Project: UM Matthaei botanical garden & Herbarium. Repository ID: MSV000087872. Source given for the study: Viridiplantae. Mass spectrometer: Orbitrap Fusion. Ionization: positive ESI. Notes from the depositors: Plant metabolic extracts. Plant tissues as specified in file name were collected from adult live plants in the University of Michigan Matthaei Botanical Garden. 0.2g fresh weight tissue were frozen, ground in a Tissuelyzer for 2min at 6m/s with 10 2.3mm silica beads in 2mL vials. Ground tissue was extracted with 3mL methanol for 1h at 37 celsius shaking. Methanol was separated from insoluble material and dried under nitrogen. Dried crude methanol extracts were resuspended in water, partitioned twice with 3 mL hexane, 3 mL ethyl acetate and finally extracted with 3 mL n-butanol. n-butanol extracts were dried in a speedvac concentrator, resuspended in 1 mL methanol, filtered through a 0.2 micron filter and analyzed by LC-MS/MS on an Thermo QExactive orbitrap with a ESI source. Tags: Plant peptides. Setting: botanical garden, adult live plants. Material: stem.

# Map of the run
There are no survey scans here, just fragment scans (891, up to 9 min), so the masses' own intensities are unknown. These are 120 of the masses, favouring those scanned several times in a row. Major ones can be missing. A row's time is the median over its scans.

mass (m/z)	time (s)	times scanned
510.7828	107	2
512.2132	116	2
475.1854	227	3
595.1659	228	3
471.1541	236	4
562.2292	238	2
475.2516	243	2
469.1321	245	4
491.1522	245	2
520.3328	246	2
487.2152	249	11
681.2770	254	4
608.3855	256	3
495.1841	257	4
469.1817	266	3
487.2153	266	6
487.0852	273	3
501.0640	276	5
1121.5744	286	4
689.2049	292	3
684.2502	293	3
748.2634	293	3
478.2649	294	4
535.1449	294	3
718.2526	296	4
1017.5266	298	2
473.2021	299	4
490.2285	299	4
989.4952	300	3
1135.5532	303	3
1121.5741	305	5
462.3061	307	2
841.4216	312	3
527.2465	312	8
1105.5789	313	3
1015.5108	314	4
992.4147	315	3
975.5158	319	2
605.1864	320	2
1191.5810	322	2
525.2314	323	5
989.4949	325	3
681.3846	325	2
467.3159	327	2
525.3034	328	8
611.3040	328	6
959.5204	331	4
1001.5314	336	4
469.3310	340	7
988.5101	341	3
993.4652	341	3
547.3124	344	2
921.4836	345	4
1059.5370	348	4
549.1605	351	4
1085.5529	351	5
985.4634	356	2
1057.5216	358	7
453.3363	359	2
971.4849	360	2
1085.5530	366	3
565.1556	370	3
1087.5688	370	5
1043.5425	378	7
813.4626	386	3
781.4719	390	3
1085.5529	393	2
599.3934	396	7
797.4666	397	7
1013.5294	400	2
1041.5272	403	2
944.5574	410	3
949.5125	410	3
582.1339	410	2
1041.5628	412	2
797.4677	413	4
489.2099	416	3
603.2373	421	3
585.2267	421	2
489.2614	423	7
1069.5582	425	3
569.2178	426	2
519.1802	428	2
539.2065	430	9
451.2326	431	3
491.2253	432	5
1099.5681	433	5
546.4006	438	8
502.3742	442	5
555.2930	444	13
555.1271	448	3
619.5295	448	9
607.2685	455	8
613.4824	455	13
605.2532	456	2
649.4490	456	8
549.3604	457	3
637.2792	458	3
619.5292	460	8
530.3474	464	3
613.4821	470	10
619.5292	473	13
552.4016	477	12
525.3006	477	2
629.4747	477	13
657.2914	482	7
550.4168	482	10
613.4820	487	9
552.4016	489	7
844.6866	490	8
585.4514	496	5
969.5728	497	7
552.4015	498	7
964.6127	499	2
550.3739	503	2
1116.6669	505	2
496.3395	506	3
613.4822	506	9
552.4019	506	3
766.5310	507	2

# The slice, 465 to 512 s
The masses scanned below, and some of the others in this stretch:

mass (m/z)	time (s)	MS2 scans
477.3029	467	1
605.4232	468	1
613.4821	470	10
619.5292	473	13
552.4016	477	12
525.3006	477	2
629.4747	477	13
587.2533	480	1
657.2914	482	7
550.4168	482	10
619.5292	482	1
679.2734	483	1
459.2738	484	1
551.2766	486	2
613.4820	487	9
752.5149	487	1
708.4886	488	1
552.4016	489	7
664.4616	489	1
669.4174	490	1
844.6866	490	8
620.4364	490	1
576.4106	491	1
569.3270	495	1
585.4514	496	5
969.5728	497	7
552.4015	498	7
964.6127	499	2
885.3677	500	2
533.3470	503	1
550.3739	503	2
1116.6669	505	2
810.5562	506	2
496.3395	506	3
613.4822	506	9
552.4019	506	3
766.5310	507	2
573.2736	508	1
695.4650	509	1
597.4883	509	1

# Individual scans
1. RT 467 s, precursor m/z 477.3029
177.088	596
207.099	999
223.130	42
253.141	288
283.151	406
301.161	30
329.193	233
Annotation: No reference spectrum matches. Formula: undetermined.

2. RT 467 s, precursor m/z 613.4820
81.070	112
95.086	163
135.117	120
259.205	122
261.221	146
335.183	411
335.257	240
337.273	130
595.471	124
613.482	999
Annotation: The ion is C39H65O5+.
Peak assignments:
  81.070 C6H9+
  95.086 C7H11+
  135.117 C10H15+
  259.205 C18H27O+
  261.221 C18H29O+
  335.257 C21H35O3+
  337.273 C21H37O3+
  595.471 C39H63O4+ (loss of H2O)
  613.482 C39H65O5+ (precursor)

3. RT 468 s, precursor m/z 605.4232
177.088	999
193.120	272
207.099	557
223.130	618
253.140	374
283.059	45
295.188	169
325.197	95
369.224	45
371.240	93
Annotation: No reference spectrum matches. Tentative formulas, best first: C30H62NaO10+ 0.13.

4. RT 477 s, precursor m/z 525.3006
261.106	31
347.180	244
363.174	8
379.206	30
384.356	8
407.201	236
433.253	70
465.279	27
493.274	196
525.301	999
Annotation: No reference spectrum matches. Formula: undetermined. Precursor loses CH4O to 493.274, C2H4O2 to 465.279.

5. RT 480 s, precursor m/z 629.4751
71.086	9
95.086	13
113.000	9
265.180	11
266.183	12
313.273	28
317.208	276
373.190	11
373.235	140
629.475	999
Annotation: Ion C37H66NaO6+, likely [M+Na]+ of C37H66O6; structure open.
Peak assignments:
  95.086 C7H11+
  313.273 C19H37O3+
  317.208 C18H30NaO3+
  373.235 C21H34NaO4+
  629.475 C37H66NaO6+ (precursor)

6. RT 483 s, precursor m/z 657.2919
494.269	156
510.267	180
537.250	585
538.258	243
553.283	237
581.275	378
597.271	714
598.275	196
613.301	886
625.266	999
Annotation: Ion C36H41N4O8+, likely [M+H]+ of C36H40N4O8; structure open.
Peak assignments:
  494.269 C33H36NO3+
  581.275 C34H37N4O5+ (loss of C2H4O3)
  597.271 C34H37N4O6+ (loss of C2H4O2)
  613.301 C35H41N4O6+ (loss of CO2)
  625.266 C35H37N4O7+ (loss of CH4O)

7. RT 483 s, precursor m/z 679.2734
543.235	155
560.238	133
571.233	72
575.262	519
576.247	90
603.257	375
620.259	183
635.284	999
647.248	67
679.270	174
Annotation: Comes out with scan 6, and the two masses fit one molecule, C36H40N4O8, as [M+H]+ there and [M+Na]+ here. That would make the ion C36H40N4NaO8+.
Peak assignments:
  576.247 C33H35N3NaO5+
  603.257 C34H36N4NaO5+ (loss of C2H4O3)
  620.259 C34H37N4NaO6+•
  635.284 C35H40N4NaO6+ (loss of CO2)
  647.248 C35H36N4NaO7+ (loss of CH4O)
  679.270 C36H40N4NaO8+ (precursor)
Ranked candidates for C36H40N4O8 [M+Na]+:
  Cc1c2[nH]c(c1CCC(=O)O)C=c1[nH]c(c(CCC(=O)O)c1C)=Cc1[nH]c(c(CCC(=O)O)c1C)C=c1[nH]c(c(CCC(=O)O)c1C)=C2 (0.08)
  CCc1c(C)c2cc3[nH]c(cc4nc(c(CC(=O)OC)c5nc(cc1[nH]2)C(C)=C5C(=O)OC)C(CCC(=O)OC)C4C)c(C)c3C(=O)O (0.04)
  other (0.88)

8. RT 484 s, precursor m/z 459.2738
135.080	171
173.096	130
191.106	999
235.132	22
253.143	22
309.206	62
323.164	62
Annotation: Likely CCCCOCCOCC(O)COc1ccc(C(C)(C)c2ccc(OCC3CO3)cc2)cc1 (C27H38O6, [M+H]+).
Peak assignments:
  135.080 C9H11O+
  173.096 C12H13O+
  191.106 C12H15O2+ (piece *C(C)(C)c1ccc(OCC2CO2)cc1)
  309.206 C18H29O4+ (piece *C(C)(C)c1ccc(OCC(O)COCCOCCCC)cc1)
Ranked candidates for C27H38O6 [M+H]+:
  CCCCOCCOCC(O)COc1ccc(C(C)(C)c2ccc(OCC3CO3)cc2)cc1 (0.71)
  other (0.29)

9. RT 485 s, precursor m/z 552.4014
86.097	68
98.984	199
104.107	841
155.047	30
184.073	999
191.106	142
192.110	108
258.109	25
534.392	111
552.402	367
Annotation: Level 3: LPC 20:0 | C28H58NO7P | [M+H]+.
Peak assignments:
  86.097 C5H12N+
  98.984 H4O4P+
  104.107 C5H14NO+
  184.073 C5H15NO4P+
  191.106 C12H15O2+
  534.392 C28H57NO6P+ (loss of H2O)
  552.402 C28H59NO7P+ (precursor)

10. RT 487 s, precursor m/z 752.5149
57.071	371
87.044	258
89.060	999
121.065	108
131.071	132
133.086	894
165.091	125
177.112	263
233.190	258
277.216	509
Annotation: Likely CC(C)(C)CC(C)(C)c1ccc(OCCOCCOCCOCCOCCOCCOCCOCCOCCOCCOCCOCCO)cc1 (C38H70O13, [M+NH4]+). Likely class: Benzene and substituted derivatives.
Peak assignments:
  57.071 C4H9+ (piece *C(C)(C)C)
  87.044 C4H7O2+
  89.060 C4H9O2+ (piece *CCOCCO)
  121.065 C8H9O+
  131.071 C6H11O3+
  133.086 C6H13O3+ (piece *CCOCCOCCO)
  165.091 C10H13O2+
  177.112 C8H17O4+ (piece *CCOCCOCCOCCO)
  233.190 C16H25O+ (piece *CCOc1ccc(C(C)(C)CC(C)(C)C)cc1)
  277.216 C18H29O2+ (piece *CCOCCOc1ccc(C(C)(C)CC(C)(C)C)cc1)
Ranked candidates for C38H70O13 [M+NH4]+:
  CC(C)(C)CC(C)(C)c1ccc(OCCOCCOCCOCCOCCOCCOCCOCCOCCOCCOCCOCCO)cc1 (0.73)
  CCCCCCCCc1ccc(OCCOCCOCCOCCOCCOCCOCCOCCOCCOCCOCCOCCO)cc1 (0.04)
  other (0.23)

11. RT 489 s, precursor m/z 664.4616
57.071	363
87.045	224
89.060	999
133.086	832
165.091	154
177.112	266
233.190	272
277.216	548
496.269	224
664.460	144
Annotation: Ion C34H66NO11+, likely [M+NH4]+ of C34H62O11; structure open.
Peak assignments:
  57.071 C4H9+
  87.045 C4H7O2+
  89.060 C4H9O2+
  133.086 C6H13O3+
  165.091 C10H13O2+
  177.112 C8H17O4+
  233.190 C16H25O+
  277.216 C18H29O2+
  664.460 C34H66NO11+ (precursor)
Ranked candidates for C34H62O11 [M+NH4]+:
  Oxtoxynol-10, CC(C)(C)CC(C)(C)c1ccc(OCCOCCOCCOCCOCCOCCOCCOCCOCCOCCO)cc1 (0.48)
  CCCCCCCCc1ccc(OCCOCCOCCOCCOCCOCCOCCOCCOCCOCCO)cc1 (0.10)
  other (0.42)

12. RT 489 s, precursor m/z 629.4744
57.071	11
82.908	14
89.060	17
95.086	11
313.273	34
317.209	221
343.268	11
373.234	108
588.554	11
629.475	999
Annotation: Best ion formula, uncertain: C37H66NaO6+.
Peak assignments:
  57.071 C4H9+
  95.086 C7H11+
  313.273 C19H37O3+
  317.209 C18H30NaO3+
  373.234 C21H34NaO4+
  629.475 C37H66NaO6+ (precursor)

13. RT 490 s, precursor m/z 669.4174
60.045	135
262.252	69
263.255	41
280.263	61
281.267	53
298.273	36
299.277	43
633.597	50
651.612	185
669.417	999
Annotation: Appears at about the same time as scan 11, and together they fit one molecule, C34H62O11, as [M+NH4]+ there and [M+Na]+ here. So this ion is probably C34H62NaO11+.

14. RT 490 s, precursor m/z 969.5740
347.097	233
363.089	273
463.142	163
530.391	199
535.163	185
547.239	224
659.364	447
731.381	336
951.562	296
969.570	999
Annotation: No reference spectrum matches. Formula: undetermined. Precursor loses H2O to 951.562.

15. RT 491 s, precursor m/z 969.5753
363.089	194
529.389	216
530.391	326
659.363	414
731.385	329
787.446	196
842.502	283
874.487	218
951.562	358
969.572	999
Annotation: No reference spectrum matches. Formula: undetermined.

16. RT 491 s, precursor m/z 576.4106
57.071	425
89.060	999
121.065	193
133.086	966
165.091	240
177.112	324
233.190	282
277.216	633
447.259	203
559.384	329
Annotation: [M+NH4]+ of C30H54O9; best candidate, uncertain: Anapoe-X-114, CC(C)(C)CC(C)(C)c1ccc(OCCOCCOCCOCCOCCOCCOCCOCCO)cc1.
Peak assignments:
  57.071 C4H9+
  89.060 C4H9O2+
  121.065 C8H9O+
  133.086 C6H13O3+
  165.091 C10H13O2+
  177.112 C8H17O4+
  233.190 C16H25O+
  277.216 C18H29O2+
  447.259 C22H39O9+
  559.384 C30H55O9+ (loss of NH3)
Ranked candidates for C30H54O9 [M+NH4]+:
  Anapoe-X-114, CC(C)(C)CC(C)(C)c1ccc(OCCOCCOCCOCCOCCOCCOCCOCCO)cc1 (0.54)
  CCCCCCCCc1ccc(OCCOCCOCCOCCOCCOCCOCCOCCO)cc1 (0.11)
  other (0.35)

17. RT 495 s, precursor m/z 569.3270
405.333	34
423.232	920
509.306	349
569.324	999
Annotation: Best ion formula, uncertain: C35H46NaO5+. A better scan would help confirm this.

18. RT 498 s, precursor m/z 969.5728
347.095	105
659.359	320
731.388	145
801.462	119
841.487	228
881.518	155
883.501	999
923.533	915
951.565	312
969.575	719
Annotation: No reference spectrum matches. Formula: undetermined. Precursor loses H2O to 951.565, C2H6O to 923.533.

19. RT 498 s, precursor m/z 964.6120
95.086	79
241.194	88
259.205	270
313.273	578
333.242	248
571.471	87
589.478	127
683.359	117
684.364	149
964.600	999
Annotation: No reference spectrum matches. Formula: undetermined. By mass alone: 95.086 C7H11+.

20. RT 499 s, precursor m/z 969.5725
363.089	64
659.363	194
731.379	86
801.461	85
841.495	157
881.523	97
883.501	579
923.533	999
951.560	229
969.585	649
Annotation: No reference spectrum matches. Formula: undetermined. Precursor loses H2O to 951.560, C2H6O to 923.533.

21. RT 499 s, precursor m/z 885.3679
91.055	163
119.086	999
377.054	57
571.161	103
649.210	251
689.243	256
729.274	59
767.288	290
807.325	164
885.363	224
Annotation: [M+H]+ of C53H58O8P2; best candidate, uncertain: CC(C)(c1ccccc1)c1ccc(OP2(=O)OCC3(CO2)COP(=O)(Oc2ccc(C(C)(C)c4ccccc4)cc2C(C)(C)c2ccccc2)OC3)c(C(C)(C)c2ccccc2)c1.
Peak assignments:
  91.055 C7H7+
  119.086 C9H11+
  377.054 C14H19O8P2+
  571.161 C36H29O3P2+
  649.210 C35H39O8P2+
  729.274 C41H47O8P2+
  807.325 C47H53O8P2+ (loss of C6H6)
  885.363 C53H59O8P2+ (precursor)
Ranked candidates for C53H58O8P2 [M+H]+:
  CC(C)(c1ccccc1)c1ccc(OP2(=O)OCC3(CO2)COP(=O)(Oc2ccc(C(C)(C)c4ccccc4)cc2C(C)(C)c2ccccc2)OC3)c(C(C)(C)c2ccccc2)c1 (0.70)
  other (0.30)

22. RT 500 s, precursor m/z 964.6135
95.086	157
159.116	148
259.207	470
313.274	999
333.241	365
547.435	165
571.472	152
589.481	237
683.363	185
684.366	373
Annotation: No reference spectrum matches. Formula: undetermined. By mass alone: 159.116 C12H15+, 95.086 C7H11+.

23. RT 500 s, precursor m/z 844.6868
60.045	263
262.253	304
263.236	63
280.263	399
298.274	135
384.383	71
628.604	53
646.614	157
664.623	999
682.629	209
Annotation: A weak lead: HexCer 42:1;O4, C48H93NO10, [M+H]+.
Peak assignments:
  60.045 C2H6NO+
  262.253 C18H32N+
  263.236 C18H31O+
  280.263 C18H34NO+
  298.274 C18H36NO2+
  384.383 C24H50NO2+
  646.614 C42H80NO3+
  664.623 C42H82NO4+
  682.629 C46H82O3+•

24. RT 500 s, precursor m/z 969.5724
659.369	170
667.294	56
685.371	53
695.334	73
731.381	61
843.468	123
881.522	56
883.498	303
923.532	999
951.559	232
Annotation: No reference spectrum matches. Formula: undetermined. Precursor loses H2O to 951.559, C2H6O to 923.532.

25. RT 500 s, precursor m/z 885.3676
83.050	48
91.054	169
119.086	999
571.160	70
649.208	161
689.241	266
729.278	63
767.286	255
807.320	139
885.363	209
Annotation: [M+H]+ of C53H58O8P2; best candidate, uncertain: CC(C)(c1ccccc1)c1ccc(OP2(=O)OCC3(CO2)COP(=O)(Oc2ccc(C(C)(C)c4ccccc4)cc2C(C)(C)c2ccccc2)OC3)c(C(C)(C)c2ccccc2)c1. A better scan would help confirm this.
Peak assignments:
  83.050 C5H7O+
  91.054 C7H7+
  119.086 C9H11+
  571.160 C36H29O3P2+
  649.208 C42H35O3P2+
  689.241 C38H43O8P2+
  729.278 C41H47O8P2+
  767.286 C51H45O3P2+
  807.320 C47H53O8P2+ (loss of C6H6)
  885.363 C53H59O8P2+ (precursor)
Ranked candidates for C53H58O8P2 [M+H]+:
  CC(C)(c1ccccc1)c1ccc(OP2(=O)OCC3(CO2)COP(=O)(Oc2ccc(C(C)(C)c4ccccc4)cc2C(C)(C)c2ccccc2)OC3)c(C(C)(C)c2ccccc2)c1 (0.64)
  other (0.36)

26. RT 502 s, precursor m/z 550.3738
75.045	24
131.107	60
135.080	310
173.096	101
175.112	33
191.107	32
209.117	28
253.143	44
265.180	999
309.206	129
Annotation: [M+NH4]+ of C31H48O7; best candidate, uncertain: CCCCOCCOCC(O)COc1ccc(C(C)(C)c2ccc(OCC(O)COCCCC)cc2)cc1.
Peak assignments:
  131.107 C7H15O2+
  135.080 C9H11O+
  173.096 C12H13O+
  253.143 C14H21O4+
  265.180 C16H25O3+
  309.206 C18H29O4+
Ranked candidates for C31H48O7 [M+NH4]+:
  CCCCOCCOCC(O)COc1ccc(C(C)(C)c2ccc(OCC(O)COCCCC)cc2)cc1 (0.65)
  CC(C)COCCOCC(O)COc1ccc(C(C)(C)c2ccc(OCC(O)COCC(C)C)cc2)cc1 (in silico) (0.03)
  other (0.32)

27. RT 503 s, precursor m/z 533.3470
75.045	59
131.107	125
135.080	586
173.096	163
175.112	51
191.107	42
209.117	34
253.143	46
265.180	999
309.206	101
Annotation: Appears at about the same time as scan 26, and the two masses fit one molecule, C31H48O7, as [M+NH4]+ there and [M+H]+ here. Likely CCCCOCCOCC(O)COc1ccc(C(C)(C)c2ccc(OCC(O)COCCCC)cc2)cc1 (C31H48O7, [M+H]+).
Peak assignments:
  75.045 C3H7O2+
  131.107 C7H15O2+
  135.080 C9H11O+
  173.096 C12H13O+
  175.112 C12H15O+
  191.107 C12H15O2+
  253.143 C14H21O4+
  265.180 C16H25O3+ (piece *C(C)(C)c1ccc(OCC(O)COCCCC)cc1)
  309.206 C18H29O4+ (piece *C(C)(C)c1ccc(OCC(O)COCCOCCCC)cc1)
Ranked candidates for C31H48O7 [M+H]+:
  CCCCOCCOCC(O)COc1ccc(C(C)(C)c2ccc(OCC(O)COCCCC)cc2)cc1 (0.74)
  other (0.26)

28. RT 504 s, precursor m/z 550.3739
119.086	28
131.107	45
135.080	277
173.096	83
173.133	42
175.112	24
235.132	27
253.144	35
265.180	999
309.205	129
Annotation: Comes out with scan 27, and the two masses fit one molecule, C31H48O7, as [M+H]+ there and [M+NH4]+ here. [M+NH4]+ of C31H48O7; best candidate, uncertain: CCCCOCCOCC(O)COc1ccc(C(C)(C)c2ccc(OCC(O)COCCCC)cc2)cc1. Likely class: Benzene and substituted derivatives.
Peak assignments:
  131.107 C7H15O2+
  135.080 C9H11O+
  173.096 C12H13O+
  173.133 C13H17+
  265.180 C16H25O3+
  309.205 C18H29O4+
Ranked candidates for C31H48O7 [M+NH4]+:
  CCCCOCCOCC(O)COc1ccc(C(C)(C)c2ccc(OCC(O)COCCCC)cc2)cc1 (0.65)
  CC(C)COCCOCC(O)COc1ccc(C(C)(C)c2ccc(OCC(O)COCC(C)C)cc2)cc1 (in silico) (0.03)
  other (0.32)

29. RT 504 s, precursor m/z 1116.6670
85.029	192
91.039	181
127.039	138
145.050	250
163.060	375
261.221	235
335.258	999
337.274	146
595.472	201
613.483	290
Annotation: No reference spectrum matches. Formula: undetermined. By mass alone: 127.039 C6H7O3+, 91.039 C3H7O3+, 85.029 C4H5O2+.

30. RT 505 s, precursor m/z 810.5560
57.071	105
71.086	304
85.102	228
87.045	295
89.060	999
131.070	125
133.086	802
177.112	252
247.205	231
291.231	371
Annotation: [M+NH4]+ of C41H76O14; a weak lead is CCCCCCCCCc1ccc(OCCOCCOCCOCCOCCOCCOCCOCCOCCOCCOCCOCCOCCO)cc1 or something close to it.
Peak assignments:
  57.071 C4H9+
  71.086 C5H11+
  85.102 C6H13+
  87.045 C4H7O2+
  89.060 C4H9O2+
  131.070 C6H11O3+
  133.086 C6H13O3+
  177.112 C8H17O4+
  247.205 C17H27O+
  291.231 C19H31O2+
Ranked candidates for C41H76O14 [M+NH4]+:
  CCCCCCCCCc1ccc(OCCOCCOCCOCCOCCOCCOCCOCCOCCOCCOCCOCCOCCO)cc1 (0.23)
  CCCCCCC(C)(C)c1ccc(OCCOCCOCCOCCOCCOCCOCCOCCOCCOCCOCCOCCOCCO)cc1 (0.05)
  CCC(C)CCC(CC)c1ccc(OCCOCCOCCOCCOCCOCCOCCOCCOCCOCCOCCOCCOCCO)cc1 (0.05)
  CCCCCC(C)(CC)c1ccc(OCCOCCOCCOCCOCCOCCOCCOCCOCCOCCOCCOCCOCCO)cc1 (0.03)
  other (0.64)

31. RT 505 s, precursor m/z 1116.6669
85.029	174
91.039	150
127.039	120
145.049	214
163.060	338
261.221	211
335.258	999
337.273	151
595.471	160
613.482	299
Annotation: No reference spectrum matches. Formula: undetermined. By mass alone: 127.039 C6H7O3+, 91.039 C3H7O3+, 85.029 C4H5O2+.

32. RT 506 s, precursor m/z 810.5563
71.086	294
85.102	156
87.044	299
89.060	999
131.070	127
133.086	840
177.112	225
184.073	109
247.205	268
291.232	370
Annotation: [M+NH4]+ of C41H76O14; a weak lead is CCCCCCCCCc1ccc(OCCOCCOCCOCCOCCOCCOCCOCCOCCOCCOCCOCCOCCO)cc1 or something close to it.
Peak assignments:
  71.086 C5H11+
  85.102 C6H13+
  87.044 C4H7O2+
  89.060 C4H9O2+
  131.070 C6H11O3+
  133.086 C6H13O3+
  177.112 C8H17O4+
  247.205 C17H27O+
  291.232 C19H31O2+
Ranked candidates for C41H76O14 [M+NH4]+:
  CCCCCCCCCc1ccc(OCCOCCOCCOCCOCCOCCOCCOCCOCCOCCOCCOCCOCCO)cc1 (0.23)
  CCCCCCC(C)(C)c1ccc(OCCOCCOCCOCCOCCOCCOCCOCCOCCOCCOCCOCCOCCO)cc1 (0.05)
  CCC(C)CCC(CC)c1ccc(OCCOCCOCCOCCOCCOCCOCCOCCOCCOCCOCCOCCOCCO)cc1 (0.05)
  CCCCCC(C)(CC)c1ccc(OCCOCCOCCOCCOCCOCCOCCOCCOCCOCCOCCOCCOCCO)cc1 (0.03)
  other (0.64)

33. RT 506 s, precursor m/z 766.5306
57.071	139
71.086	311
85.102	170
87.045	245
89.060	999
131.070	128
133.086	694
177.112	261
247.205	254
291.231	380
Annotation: [M+NH4]+ of C39H72O13; a weak lead is CCCCCCCCCc1ccc(OCCOCCOCCOCCOCCOCCOCCOCCOCCOCCOCCOCCO)cc1 or something close to it.
Peak assignments:
  57.071 C4H9+
  71.086 C5H11+
  85.102 C6H13+
  87.045 C4H7O2+
  89.060 C4H9O2+
  131.070 C6H11O3+
  133.086 C6H13O3+
  177.112 C8H17O4+
  247.205 C17H27O+
  291.231 C19H31O2+
Ranked candidates for C39H72O13 [M+NH4]+:
  CCCCCCCCCc1ccc(OCCOCCOCCOCCOCCOCCOCCOCCOCCOCCOCCOCCO)cc1 (0.33)
  CCCCCCC(C)(C)c1ccc(OCCOCCOCCOCCOCCOCCOCCOCCOCCOCCOCCOCCO)cc1 (0.04)
  other (0.63)

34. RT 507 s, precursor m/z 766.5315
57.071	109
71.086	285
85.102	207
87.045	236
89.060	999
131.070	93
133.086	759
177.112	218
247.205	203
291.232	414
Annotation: [M+NH4]+ of C39H72O13; a weak lead is CCCCCCCCCc1ccc(OCCOCCOCCOCCOCCOCCOCCOCCOCCOCCOCCOCCO)cc1 or something close to it.
Peak assignments:
  57.071 C4H9+
  71.086 C5H11+
  85.102 C6H13+
  87.045 C4H7O2+
  89.060 C4H9O2+
  131.070 C6H11O3+
  133.086 C6H13O3+
  177.112 C8H17O4+
  247.205 C17H27O+
  291.232 C19H31O2+
Ranked candidates for C39H72O13 [M+NH4]+:
  CCCCCCCCCc1ccc(OCCOCCOCCOCCOCCOCCOCCOCCOCCOCCOCCOCCO)cc1 (0.33)
  CCCCCCC(C)(C)c1ccc(OCCOCCOCCOCCOCCOCCOCCOCCOCCOCCOCCOCCO)cc1 (0.04)
  other (0.63)

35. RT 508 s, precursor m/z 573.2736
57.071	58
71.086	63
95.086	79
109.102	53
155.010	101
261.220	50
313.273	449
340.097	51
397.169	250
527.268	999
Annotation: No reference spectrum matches. Tentative formulas, best first: C22H46NaO15+ 0.09. Precursor loses CH2O2 to 527.268. By mass alone: 109.102 C8H13+, 95.086 C7H11+, 71.086 C5H11+, 57.071 C4H9+.

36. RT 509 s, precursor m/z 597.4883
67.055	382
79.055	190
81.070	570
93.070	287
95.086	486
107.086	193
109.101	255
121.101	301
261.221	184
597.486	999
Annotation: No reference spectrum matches. Tentative formulas, best first: C39H65O4+ 0.85. Top candidate: [M+H]+ of C39H64O4. Assuming C39H65O4+: fragment formulas: 261.221 C18H29O+, 121.101 C9H13+, 109.101 C8H13+, 107.086 C8H11+, 95.086 C7H11+, 93.070 C7H9+, 81.070 C6H9+, 79.055 C6H7+, 67.055 C5H7+.

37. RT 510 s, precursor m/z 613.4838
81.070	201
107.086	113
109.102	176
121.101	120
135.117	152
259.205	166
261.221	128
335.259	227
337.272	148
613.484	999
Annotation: Ion C39H65O5+, likely [M+H]+ of C39H64O5; structure open.
Peak assignments:
  81.070 C6H9+
  107.086 C8H11+
  109.102 C8H13+
  121.101 C9H13+
  135.117 C10H15+
  259.205 C18H27O+
  261.221 C18H29O+
  335.259 C21H35O3+
  613.484 C39H65O5+ (precursor)

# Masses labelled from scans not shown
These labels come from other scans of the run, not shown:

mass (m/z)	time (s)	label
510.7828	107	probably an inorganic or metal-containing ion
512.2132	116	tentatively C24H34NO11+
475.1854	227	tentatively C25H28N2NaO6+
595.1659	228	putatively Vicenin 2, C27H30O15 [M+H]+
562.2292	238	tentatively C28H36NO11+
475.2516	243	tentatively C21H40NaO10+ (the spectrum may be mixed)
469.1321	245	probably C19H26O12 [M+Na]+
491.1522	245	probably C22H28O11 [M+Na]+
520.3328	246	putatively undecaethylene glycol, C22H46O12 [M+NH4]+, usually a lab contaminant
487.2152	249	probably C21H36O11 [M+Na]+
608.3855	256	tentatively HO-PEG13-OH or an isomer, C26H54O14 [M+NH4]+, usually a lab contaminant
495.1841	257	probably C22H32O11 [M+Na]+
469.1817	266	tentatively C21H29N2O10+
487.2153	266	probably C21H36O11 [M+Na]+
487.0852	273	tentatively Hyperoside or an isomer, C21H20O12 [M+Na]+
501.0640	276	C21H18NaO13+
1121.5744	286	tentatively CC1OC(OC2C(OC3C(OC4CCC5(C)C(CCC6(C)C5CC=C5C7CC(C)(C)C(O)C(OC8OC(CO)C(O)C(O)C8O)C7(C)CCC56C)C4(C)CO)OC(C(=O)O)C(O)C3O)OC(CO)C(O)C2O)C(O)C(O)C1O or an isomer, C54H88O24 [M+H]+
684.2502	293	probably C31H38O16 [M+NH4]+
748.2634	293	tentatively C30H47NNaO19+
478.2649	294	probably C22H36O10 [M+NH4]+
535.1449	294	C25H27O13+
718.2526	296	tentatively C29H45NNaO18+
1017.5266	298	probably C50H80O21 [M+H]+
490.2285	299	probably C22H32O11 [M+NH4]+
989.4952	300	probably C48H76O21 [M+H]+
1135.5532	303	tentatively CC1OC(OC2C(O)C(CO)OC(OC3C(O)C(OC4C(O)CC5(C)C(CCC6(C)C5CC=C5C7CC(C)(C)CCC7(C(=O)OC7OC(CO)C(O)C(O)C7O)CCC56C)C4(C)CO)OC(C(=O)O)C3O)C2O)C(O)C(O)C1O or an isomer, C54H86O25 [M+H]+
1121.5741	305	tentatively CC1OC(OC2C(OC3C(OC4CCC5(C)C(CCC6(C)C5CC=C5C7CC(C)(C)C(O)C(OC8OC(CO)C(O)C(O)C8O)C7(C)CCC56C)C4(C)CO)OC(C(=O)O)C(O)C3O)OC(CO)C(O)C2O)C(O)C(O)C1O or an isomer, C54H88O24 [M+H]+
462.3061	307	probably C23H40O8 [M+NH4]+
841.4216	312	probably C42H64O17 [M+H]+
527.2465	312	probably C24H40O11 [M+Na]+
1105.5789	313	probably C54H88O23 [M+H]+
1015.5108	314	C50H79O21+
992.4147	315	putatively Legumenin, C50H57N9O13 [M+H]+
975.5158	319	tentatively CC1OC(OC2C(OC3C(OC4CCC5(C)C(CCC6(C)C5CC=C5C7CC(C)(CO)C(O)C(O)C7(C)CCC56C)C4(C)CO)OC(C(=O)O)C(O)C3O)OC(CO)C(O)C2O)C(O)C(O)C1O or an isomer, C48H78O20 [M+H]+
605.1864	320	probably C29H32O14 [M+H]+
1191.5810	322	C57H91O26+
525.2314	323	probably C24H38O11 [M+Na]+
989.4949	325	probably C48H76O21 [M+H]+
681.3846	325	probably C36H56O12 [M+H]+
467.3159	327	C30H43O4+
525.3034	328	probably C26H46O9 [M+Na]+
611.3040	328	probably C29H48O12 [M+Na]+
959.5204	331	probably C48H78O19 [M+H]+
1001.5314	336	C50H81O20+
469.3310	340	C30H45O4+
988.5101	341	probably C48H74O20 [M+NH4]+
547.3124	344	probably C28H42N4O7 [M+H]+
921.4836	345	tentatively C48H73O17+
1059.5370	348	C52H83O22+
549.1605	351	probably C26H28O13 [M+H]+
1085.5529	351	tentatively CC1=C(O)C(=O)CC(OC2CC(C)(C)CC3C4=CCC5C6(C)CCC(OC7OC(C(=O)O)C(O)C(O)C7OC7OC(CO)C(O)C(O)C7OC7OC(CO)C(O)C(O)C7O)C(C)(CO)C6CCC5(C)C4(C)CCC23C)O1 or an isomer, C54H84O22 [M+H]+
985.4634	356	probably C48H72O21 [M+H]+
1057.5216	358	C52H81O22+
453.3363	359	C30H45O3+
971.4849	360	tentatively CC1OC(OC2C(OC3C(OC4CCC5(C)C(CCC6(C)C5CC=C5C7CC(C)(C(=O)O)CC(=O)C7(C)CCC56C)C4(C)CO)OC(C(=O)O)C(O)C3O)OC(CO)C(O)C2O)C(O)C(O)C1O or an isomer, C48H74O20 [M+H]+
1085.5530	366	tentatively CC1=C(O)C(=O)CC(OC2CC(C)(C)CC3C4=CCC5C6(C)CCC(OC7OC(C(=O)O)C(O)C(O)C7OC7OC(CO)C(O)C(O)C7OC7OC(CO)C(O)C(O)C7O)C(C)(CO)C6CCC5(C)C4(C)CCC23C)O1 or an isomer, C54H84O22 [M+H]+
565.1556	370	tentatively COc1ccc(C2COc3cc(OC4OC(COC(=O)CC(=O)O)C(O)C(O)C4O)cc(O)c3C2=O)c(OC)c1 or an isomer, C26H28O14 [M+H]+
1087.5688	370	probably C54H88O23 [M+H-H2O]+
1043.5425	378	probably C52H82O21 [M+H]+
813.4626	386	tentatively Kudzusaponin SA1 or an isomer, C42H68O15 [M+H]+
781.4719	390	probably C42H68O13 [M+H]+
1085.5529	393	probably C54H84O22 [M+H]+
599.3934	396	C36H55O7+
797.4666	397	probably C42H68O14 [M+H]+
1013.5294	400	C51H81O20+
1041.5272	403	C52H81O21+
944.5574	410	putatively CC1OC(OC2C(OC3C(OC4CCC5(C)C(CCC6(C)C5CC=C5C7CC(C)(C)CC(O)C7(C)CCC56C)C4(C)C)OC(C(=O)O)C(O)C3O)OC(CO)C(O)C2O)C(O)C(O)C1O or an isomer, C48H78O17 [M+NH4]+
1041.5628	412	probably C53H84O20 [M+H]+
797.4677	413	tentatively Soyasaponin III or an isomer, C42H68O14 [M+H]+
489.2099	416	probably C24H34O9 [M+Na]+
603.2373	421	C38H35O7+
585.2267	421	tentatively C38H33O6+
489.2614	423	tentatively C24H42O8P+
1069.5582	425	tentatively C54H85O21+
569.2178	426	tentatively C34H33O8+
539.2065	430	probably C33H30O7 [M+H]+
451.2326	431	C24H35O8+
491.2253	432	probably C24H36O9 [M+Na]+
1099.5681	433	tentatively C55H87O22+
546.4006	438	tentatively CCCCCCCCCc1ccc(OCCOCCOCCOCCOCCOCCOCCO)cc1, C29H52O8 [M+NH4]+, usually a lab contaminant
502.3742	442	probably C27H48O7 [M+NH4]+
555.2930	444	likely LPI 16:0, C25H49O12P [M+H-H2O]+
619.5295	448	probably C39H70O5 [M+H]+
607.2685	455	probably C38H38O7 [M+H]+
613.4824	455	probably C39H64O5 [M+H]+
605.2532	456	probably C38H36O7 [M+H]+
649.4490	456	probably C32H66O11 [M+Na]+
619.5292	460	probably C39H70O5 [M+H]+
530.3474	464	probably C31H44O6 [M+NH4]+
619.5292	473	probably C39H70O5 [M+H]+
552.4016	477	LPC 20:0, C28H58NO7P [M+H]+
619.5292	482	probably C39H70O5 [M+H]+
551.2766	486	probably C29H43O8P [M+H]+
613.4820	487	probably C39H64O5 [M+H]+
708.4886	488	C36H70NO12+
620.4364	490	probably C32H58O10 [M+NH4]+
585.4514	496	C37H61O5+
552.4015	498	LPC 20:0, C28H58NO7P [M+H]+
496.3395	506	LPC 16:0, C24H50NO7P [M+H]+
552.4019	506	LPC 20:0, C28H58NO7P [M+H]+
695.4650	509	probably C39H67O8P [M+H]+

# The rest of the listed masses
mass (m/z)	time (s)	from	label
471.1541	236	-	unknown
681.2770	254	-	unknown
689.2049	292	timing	probably [M+Na]+ of the molecule that gives 684.2502 (C31H38O16)
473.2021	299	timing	probably [M+H]+ of the molecule that gives 490.2285 (C22H32O11)
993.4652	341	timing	probably [M+Na]+ of the molecule that gives 988.5101 (C48H74O20)
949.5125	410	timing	probably [M+Na]+ of the molecule that gives 944.5574 (C48H78O17)
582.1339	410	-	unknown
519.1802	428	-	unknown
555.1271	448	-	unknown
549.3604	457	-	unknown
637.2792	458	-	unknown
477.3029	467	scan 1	unknown
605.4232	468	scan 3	unknown
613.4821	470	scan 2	C39H65O5+
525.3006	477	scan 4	unknown
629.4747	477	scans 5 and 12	probably C37H66O6 [M+Na]+
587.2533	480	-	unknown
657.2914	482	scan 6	probably C36H40N4O8 [M+H]+
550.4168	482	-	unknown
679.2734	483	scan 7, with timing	probably [M+Na]+ of the molecule that gives 657.2914 (C36H40N4O8)
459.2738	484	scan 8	likely CCCCOCCOCC(O)COc1ccc(C(C)(C)c2ccc(OCC3CO3)cc2)cc1, C27H38O6 [M+H]+, usually a lab contaminant
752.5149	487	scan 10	likely CC(C)(C)CC(C)(C)c1ccc(OCCOCCOCCOCCOCCOCCOCCOCCOCCOCCOCCOCCO)cc1, C38H70O13 [M+NH4]+, usually a lab contaminant
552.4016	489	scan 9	LPC 20:0, C28H58NO7P [M+H]+
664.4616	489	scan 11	probably C34H62O11 [M+NH4]+
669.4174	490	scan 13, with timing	probably [M+Na]+ of the molecule that gives 664.4616 (C34H62O11)
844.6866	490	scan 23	tentatively HexCer 42:1;O4, C48H93NO10 [M+H]+
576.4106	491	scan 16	tentatively Anapoe-X-114, C30H54O9 [M+NH4]+, usually a lab contaminant
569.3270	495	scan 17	tentatively C35H46NaO5+
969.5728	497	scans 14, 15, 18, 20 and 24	unknown
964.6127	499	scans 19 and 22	unknown
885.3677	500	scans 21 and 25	tentatively CC(C)(c1ccccc1)c1ccc(OP2(=O)OCC3(CO2)COP(=O)(Oc2ccc(C(C)(C)c4ccccc4)cc2C(C)(C)c2ccccc2)OC3)c(C(C)(C)c2ccccc2)c1, C53H58O8P2 [M+H]+, usually a lab contaminant
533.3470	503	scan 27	likely CCCCOCCOCC(O)COc1ccc(C(C)(C)c2ccc(OCC(O)COCCCC)cc2)cc1, C31H48O7 [M+H]+, usually a lab contaminant
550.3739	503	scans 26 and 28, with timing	probably [M+NH4]+ of the molecule that gives 533.3470 (C31H48O7), usually a lab contaminant
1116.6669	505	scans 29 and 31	unknown
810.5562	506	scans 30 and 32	tentatively CCCCCCCCCc1ccc(OCCOCCOCCOCCOCCOCCOCCOCCOCCOCCOCCOCCOCCO)cc1 or an isomer, C41H76O14 [M+NH4]+, usually a lab contaminant
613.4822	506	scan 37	probably C39H64O5 [M+H]+
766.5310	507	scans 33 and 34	tentatively CCCCCCCCCc1ccc(OCCOCCOCCOCCOCCOCCOCCOCCOCCOCCOCCOCCO)cc1 or an isomer, C39H72O13 [M+NH4]+, usually a lab contaminant
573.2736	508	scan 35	unknown
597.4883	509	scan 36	unknown

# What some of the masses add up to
- At 293 s, 2 masses probably come from one molecule, C31H38O16: 684.2502 [M+NH4]+ and 689.2049 [M+Na]+.
- At 299 s, 2 masses probably come from one molecule, C22H32O11: 490.2285 [M+NH4]+ and 473.2021 [M+H]+.
- At 341 s, 2 masses probably come from one molecule, C48H74O20: 988.5101 [M+NH4]+ and 993.4652 [M+Na]+.
- At 410 s, 2 masses probably come from one molecule, putatively CC1OC(OC2C(OC3C(OC4CCC5(C)C(CCC6(C)C5CC=C5C7CC(C)(C)CC(O)C7(C)CCC56C)C4(C)C)OC(C(=O)O)C(O)C3O)OC(CO)C(O)C2O)C(O)C(O)C1O or an isomer (C48H78O17): 944.5574 [M+NH4]+ and 949.5125 [M+Na]+.
- At 482 s, 2 masses probably come from one molecule, C36H40N4O8: 657.2914 [M+H]+ and 679.2734 [M+Na]+.
- At 489 s, 2 masses probably come from one molecule, C34H62O11: 664.4616 [M+NH4]+ and 669.4174 [M+Na]+.
- At 503 s, 2 masses probably come from one molecule, likely CCCCOCCOCC(O)COc1ccc(C(C)(C)c2ccc(OCC(O)COCCCC)cc2)cc1 (C31H48O7), usually a lab contaminant: 533.3470 [M+H]+ and 550.3739 [M+NH4]+.